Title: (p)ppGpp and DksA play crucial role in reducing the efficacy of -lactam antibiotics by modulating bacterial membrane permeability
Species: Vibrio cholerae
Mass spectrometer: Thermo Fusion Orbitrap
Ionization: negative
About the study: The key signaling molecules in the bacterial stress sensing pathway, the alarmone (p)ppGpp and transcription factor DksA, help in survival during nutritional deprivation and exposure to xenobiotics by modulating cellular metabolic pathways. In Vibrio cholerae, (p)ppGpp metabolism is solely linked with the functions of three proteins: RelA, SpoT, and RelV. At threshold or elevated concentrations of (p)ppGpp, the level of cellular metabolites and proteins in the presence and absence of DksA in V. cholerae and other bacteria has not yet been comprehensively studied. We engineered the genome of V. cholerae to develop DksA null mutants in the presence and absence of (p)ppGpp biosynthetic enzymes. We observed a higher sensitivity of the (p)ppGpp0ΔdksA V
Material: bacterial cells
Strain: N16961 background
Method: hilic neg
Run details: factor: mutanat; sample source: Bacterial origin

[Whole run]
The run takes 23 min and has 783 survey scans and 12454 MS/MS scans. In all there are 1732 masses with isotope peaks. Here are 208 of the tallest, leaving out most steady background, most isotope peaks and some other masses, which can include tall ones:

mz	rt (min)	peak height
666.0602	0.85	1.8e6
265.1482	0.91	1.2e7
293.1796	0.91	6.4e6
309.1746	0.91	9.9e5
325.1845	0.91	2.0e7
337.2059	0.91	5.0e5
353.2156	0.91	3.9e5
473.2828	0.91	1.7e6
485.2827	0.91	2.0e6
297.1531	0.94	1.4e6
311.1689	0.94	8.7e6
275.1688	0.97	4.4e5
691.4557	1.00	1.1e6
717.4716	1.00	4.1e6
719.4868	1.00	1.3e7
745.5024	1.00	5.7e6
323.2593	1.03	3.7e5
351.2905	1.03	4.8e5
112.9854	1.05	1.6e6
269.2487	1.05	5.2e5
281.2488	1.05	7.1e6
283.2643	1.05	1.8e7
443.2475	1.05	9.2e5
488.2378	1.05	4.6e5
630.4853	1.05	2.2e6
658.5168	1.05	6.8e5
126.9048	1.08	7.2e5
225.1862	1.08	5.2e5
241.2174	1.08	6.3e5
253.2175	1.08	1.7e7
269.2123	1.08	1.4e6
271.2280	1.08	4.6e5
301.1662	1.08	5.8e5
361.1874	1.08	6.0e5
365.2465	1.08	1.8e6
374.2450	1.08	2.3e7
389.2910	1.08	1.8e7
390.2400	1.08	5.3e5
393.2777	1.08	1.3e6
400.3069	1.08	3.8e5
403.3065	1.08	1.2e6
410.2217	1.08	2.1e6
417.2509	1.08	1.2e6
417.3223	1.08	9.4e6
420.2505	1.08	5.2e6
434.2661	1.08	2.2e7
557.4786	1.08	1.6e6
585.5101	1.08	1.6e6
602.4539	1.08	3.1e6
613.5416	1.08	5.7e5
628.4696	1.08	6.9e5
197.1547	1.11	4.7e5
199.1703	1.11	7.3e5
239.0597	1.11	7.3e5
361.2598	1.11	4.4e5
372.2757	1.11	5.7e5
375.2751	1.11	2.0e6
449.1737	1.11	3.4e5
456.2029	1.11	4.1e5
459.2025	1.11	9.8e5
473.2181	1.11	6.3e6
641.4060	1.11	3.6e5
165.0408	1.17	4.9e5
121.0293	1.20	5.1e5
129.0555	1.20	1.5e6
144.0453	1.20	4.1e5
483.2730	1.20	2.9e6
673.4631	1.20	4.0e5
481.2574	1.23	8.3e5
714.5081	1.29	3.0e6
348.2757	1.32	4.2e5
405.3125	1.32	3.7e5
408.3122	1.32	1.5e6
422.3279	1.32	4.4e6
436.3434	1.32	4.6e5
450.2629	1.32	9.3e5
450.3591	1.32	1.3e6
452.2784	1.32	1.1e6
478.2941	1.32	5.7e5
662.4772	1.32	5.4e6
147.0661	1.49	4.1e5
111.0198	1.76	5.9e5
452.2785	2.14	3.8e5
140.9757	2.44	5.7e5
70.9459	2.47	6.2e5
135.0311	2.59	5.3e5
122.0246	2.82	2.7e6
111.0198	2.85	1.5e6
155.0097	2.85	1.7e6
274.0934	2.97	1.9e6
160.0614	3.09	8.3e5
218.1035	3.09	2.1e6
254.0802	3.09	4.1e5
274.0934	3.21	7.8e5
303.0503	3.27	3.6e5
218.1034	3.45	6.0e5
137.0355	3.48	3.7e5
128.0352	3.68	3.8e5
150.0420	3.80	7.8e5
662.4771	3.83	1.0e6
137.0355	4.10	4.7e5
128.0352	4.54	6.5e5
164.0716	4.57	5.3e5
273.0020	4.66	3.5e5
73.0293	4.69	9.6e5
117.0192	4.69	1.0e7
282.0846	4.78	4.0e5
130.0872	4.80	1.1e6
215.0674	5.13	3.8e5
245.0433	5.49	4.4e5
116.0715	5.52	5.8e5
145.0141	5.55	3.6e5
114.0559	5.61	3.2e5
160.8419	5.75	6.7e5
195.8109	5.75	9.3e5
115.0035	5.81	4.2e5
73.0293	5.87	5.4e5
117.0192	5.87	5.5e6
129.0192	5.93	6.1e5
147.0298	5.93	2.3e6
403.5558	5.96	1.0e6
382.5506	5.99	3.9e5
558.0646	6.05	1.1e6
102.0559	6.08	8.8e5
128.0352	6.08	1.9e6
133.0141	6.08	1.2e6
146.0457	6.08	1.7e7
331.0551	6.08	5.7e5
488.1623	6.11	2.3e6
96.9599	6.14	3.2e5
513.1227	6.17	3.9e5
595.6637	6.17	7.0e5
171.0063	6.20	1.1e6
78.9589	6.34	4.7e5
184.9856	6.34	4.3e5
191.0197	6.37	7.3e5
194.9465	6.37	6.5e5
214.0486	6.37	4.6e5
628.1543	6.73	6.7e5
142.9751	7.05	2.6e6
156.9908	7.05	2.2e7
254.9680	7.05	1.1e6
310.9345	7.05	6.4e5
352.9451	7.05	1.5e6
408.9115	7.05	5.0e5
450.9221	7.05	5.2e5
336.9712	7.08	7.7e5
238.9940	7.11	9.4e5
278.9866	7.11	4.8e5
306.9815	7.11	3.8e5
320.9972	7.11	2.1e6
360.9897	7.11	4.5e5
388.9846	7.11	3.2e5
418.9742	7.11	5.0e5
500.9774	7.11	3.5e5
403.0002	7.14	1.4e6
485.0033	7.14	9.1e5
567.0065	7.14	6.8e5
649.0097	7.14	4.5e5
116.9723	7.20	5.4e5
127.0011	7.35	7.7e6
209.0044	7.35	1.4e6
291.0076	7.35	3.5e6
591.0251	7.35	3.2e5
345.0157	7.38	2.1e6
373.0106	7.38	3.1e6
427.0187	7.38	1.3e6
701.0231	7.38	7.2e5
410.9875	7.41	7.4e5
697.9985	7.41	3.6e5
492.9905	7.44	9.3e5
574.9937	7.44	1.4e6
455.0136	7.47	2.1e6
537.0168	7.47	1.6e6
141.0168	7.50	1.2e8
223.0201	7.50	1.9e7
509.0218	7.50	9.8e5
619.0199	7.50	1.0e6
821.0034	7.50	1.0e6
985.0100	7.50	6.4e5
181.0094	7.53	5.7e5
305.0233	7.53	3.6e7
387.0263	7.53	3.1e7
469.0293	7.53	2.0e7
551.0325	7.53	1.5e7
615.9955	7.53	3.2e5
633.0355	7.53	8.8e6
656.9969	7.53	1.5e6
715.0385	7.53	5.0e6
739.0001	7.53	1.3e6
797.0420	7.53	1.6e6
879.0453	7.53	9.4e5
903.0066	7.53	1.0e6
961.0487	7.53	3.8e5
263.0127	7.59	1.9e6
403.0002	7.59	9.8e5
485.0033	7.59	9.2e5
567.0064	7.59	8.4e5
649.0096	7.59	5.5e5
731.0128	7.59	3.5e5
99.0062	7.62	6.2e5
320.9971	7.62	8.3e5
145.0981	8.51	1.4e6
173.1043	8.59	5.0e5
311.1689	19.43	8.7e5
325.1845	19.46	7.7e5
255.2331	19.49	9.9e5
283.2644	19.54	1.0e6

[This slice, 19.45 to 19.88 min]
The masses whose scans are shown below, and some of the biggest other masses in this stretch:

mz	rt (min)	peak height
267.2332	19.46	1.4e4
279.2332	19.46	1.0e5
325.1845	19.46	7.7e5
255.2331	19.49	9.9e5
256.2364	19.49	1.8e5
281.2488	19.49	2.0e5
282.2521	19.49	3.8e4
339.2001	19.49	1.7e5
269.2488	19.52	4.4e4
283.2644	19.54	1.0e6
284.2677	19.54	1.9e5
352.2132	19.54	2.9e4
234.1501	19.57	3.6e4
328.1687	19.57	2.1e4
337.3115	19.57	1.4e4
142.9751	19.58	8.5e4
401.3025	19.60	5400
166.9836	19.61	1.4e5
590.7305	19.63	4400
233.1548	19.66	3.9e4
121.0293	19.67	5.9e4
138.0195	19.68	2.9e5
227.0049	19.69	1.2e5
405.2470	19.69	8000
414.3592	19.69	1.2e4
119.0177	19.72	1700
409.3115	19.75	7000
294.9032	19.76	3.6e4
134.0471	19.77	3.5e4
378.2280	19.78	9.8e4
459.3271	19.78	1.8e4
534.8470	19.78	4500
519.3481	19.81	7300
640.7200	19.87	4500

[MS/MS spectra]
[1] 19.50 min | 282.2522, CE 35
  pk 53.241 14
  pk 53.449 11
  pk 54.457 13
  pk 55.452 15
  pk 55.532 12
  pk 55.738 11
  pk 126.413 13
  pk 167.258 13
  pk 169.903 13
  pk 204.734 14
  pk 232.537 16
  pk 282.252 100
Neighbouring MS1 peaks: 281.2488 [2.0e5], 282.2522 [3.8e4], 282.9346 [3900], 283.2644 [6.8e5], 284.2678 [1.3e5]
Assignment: Ion formula probably C18H33O2-. The selected precursor is its M+1 isotope peak.

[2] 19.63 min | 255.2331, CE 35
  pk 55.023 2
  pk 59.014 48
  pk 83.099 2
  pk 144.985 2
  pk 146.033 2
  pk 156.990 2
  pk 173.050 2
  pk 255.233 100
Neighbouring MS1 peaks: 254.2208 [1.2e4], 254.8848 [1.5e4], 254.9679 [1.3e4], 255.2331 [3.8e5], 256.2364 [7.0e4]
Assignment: Ion formula C16H31O2-; adduct and structure open.
Peak formulas, by exact mass: 59.014: C2H3O2- loss of C14H28 | 255.233: precursor
Candidates for C16H32O2 [M-H]-, with the chance of each: tetradecan-2-yl acetate, CCCCCCCCCCCCC(C)OC(C)=O, p=0.08 | Tetradecyl acetate, CCCCCCCCCCCCCCOC(C)=O, p=0.06 | tetradecan-6-yl acetate, CCCCCCCCC(CCCCC)OC(C)=O, p=0.04 | tetradecan-7-yl acetate, CCCCCCCC(CCCCCC)OC(C)=O, p=0.04 | something else, p=0.78

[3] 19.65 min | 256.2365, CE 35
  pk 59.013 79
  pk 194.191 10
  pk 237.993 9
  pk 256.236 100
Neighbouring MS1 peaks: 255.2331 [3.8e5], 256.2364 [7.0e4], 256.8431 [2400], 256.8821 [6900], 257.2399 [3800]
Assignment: Ion formula C16H31O2-; adduct and structure open. The selected precursor is its M+1 isotope peak.

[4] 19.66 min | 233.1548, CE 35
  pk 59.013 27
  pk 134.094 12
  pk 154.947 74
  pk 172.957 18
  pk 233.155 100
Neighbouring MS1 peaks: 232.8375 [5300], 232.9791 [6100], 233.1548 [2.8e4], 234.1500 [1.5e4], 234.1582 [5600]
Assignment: Ion formula probably C15H21O2-. This ion alone may not settle the call.

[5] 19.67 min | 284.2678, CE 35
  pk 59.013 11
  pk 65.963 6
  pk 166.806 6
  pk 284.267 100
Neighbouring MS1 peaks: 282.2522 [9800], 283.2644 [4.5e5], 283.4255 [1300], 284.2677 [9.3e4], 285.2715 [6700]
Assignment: Ion formula C18H35O2-; adduct and structure open. The selected precursor is its M+1 isotope peak.

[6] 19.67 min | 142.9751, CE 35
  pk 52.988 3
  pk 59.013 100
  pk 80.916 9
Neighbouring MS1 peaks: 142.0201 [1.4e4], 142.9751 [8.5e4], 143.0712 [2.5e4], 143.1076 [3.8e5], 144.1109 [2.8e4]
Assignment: Ion formula probably C2H4ClO5-. This ion alone may not settle the call. The spectrum may be mixed.

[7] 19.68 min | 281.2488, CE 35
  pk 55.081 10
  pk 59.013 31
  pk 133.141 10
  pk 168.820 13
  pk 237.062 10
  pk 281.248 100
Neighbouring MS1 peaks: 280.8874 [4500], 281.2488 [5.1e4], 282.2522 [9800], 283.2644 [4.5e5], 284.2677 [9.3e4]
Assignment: Ion formula probably C18H33O2-.

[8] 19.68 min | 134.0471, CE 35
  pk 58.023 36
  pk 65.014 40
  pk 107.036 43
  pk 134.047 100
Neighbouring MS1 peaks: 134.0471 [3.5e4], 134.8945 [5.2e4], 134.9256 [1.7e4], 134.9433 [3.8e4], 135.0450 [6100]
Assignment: Ion formula C5H4N5-; adduct and structure open.
Peak formulas, by exact mass: 65.014: C3HN2- loss of C2H3N3 | 107.036: C4H3N4- loss of HCN | 134.047: precursor

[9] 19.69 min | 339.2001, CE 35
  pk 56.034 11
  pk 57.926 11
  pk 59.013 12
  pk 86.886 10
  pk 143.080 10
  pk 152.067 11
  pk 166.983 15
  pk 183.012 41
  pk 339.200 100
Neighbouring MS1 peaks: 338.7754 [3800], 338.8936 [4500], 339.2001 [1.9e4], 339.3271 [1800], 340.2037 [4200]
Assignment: Ion formula C19H31O3S-; adduct and structure open. A better scan would help confirm this.

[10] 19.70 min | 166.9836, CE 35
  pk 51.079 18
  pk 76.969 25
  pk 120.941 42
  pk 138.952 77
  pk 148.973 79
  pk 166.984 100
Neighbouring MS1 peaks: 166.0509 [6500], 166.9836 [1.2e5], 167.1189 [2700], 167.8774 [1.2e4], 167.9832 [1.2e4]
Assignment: Likely inorganic or metal-containing ion.

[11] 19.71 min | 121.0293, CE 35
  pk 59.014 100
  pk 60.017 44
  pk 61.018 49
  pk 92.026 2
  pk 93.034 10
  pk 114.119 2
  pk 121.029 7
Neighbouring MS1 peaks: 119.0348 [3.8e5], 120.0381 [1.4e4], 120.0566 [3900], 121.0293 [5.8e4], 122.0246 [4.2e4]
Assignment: Ion C7H5O2-, likely [M-H]- of C7H6O2; structure open.

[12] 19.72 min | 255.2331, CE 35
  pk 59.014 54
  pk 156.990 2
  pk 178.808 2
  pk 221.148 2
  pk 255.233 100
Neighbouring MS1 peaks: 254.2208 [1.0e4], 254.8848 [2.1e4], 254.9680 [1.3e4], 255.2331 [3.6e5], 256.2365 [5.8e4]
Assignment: Ion C16H31O2-, likely [M-H]- of C16H32O2; structure open.
Peak formulas, by exact mass: 59.014: C2H3O2- loss of C14H28 | 255.233: precursor
Candidates for C16H32O2 [M-H]-, with the chance of each: tetradecan-2-yl acetate, CCCCCCCCCCCCC(C)OC(C)=O, p=0.07 | Tetradecyl acetate, CCCCCCCCCCCCCCOC(C)=O, p=0.06 | tetradecan-6-yl acetate, CCCCCCCCC(CCCCC)OC(C)=O, p=0.06 | tetradecan-7-yl acetate, CCCCCCCC(CCCCCC)OC(C)=O, p=0.05 | something else, p=0.76

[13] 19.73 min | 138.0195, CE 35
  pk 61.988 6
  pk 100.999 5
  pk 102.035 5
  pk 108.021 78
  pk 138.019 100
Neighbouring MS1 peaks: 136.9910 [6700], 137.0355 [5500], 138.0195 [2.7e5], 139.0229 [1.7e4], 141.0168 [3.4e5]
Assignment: Ion C6H4NO3-, likely [M-H]- of C6H5NO3; structure open.

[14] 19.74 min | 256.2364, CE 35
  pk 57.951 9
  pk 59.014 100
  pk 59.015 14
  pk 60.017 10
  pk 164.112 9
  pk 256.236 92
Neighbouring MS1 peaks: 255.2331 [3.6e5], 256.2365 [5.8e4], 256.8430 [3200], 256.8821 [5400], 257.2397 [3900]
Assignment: Ion formula C16H31O2-; adduct and structure open. The selected precursor is its M+1 isotope peak.

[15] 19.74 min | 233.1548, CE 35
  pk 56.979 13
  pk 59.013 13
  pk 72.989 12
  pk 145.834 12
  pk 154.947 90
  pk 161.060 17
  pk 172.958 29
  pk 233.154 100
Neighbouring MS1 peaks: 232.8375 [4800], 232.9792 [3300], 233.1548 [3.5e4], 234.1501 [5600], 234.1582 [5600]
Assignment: Ion formula probably C15H21O2-. A better scan would help confirm this. Some main peaks are unassigned, so the spectrum may be mixed.

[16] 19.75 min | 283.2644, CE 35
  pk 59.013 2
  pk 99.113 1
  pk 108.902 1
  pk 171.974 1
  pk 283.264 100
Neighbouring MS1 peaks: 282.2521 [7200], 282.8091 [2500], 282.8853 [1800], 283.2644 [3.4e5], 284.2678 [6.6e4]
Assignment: Ion C18H35O2-, likely [M-H]- of C18H36O2; structure open.

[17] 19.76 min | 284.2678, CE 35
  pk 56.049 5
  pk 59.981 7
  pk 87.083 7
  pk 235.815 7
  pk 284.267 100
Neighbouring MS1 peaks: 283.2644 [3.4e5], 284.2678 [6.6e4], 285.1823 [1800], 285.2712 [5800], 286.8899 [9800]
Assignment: Ion formula C18H35O2-; adduct and structure open. The selected precursor is its M+1 isotope peak.

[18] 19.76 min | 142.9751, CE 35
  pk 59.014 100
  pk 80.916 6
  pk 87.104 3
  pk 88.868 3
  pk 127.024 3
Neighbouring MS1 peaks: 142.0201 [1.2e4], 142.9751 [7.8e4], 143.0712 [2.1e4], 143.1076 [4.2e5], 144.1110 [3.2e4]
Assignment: Ion formula probably C2H4ClO5-. This ion alone may not settle the call. The spectrum may be mixed.

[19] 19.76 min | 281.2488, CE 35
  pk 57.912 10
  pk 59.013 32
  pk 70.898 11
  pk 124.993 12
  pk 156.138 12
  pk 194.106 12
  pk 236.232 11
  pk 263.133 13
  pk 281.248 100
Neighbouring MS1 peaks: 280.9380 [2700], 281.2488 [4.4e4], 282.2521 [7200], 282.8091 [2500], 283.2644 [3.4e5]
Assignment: Ion formula C18H33O2-; adduct and structure open. A better scan would help confirm this.

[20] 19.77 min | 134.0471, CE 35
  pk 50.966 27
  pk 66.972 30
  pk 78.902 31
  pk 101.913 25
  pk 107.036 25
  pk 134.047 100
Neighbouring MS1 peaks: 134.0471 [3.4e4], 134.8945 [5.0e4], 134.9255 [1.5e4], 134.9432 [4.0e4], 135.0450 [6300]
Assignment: Ion formula C5H4N5-; adduct and structure open. A better scan would help confirm this.

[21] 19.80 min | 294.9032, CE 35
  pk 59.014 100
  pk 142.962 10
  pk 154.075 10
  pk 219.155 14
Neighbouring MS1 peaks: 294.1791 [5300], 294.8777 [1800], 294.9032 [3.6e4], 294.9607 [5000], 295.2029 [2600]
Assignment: Probably not a sample metabolite as such: salt cluster ion, C4H6O8ClK2-. A better scan would help confirm this.

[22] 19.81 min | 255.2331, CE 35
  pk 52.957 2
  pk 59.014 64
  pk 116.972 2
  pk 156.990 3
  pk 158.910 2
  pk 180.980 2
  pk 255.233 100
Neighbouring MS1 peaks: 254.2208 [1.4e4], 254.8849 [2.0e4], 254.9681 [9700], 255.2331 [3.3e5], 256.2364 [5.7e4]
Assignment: Ion C16H31O2-, likely [M-H]- of C16H32O2; structure open.
Peak formulas, by exact mass: 59.014: C2H3O2- loss of C14H28 | 255.233: precursor
Candidates for C16H32O2 [M-H]-, with the chance of each: Palmitic acid, CCCCCCCCCCCCCCCC(=O)O, p=0.35 | Tetradecyl acetate, CCCCCCCCCCCCCCOC(C)=O, p=0.11 | something else, p=0.54

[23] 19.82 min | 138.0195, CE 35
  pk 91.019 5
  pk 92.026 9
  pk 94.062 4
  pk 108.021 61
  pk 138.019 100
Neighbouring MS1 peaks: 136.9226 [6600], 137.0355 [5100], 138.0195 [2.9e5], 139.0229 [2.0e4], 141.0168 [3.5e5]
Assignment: Ion C6H4NO3-, likely [M-H]- of C6H5NO3; structure open.

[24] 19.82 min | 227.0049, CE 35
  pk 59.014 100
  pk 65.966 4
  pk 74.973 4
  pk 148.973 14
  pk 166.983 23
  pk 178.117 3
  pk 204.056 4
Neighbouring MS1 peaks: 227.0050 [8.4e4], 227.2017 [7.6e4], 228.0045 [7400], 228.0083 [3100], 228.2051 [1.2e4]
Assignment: Losses from the precursor: C2H4O2 to 166.983. Ranked ion formulas (unconfirmed): C6H11O5S2-, score 0.23.

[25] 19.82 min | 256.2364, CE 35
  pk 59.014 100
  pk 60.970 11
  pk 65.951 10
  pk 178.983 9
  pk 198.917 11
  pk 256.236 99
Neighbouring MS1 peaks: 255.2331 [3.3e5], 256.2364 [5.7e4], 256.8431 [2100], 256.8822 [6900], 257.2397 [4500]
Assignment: Ion C16H31O2-, likely [M-H]- of C16H32O2; structure open. The selected precursor is its M+1 isotope peak.

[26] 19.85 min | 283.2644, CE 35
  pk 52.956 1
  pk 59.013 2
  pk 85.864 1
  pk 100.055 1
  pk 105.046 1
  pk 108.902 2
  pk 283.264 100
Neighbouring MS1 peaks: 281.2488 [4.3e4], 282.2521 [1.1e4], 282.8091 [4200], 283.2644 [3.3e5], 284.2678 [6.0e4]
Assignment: Ion formula probably C18H35O2-.

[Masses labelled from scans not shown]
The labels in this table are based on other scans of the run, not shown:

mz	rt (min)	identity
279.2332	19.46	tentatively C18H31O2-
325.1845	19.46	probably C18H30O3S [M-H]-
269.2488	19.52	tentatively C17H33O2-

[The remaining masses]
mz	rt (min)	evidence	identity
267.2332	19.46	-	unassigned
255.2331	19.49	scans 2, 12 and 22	probably C16H32O2 [M-H]-
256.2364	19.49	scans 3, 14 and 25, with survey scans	probably an isotope peak of 255.2331
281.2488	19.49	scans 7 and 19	tentatively C18H33O2-
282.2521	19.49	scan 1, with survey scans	probably an isotope peak of 281.2488
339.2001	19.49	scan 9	probably C19H31O3S-
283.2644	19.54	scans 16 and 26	probably C18H36O2 [M-H]-
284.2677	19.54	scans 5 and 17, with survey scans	probably an isotope peak of 283.2644
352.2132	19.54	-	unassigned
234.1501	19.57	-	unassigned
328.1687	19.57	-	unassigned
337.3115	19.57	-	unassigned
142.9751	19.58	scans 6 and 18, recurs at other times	tentatively C2H4ClO5- (the spectrum may be mixed) (perhaps background, or a peak's tail)
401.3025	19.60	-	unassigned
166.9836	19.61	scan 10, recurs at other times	probably an inorganic or metal-containing ion (perhaps background, or a peak's tail)
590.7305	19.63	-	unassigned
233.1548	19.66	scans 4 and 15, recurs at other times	tentatively C15H21O2- (perhaps background, or a peak's tail)
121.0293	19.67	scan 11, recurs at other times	probably C7H6O2 [M-H]- (perhaps background, or a peak's tail)
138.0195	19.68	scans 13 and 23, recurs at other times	probably C6H5NO3 [M-H]- (perhaps background, or a peak's tail)
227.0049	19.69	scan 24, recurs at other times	unassigned (perhaps background, or a peak's tail)
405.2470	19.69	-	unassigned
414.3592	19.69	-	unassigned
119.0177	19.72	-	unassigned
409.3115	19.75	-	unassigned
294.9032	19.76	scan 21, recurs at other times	probably a salt cluster ion (perhaps background, or a peak's tail)
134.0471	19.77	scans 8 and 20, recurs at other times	C5H4N5- (perhaps background, or a peak's tail)
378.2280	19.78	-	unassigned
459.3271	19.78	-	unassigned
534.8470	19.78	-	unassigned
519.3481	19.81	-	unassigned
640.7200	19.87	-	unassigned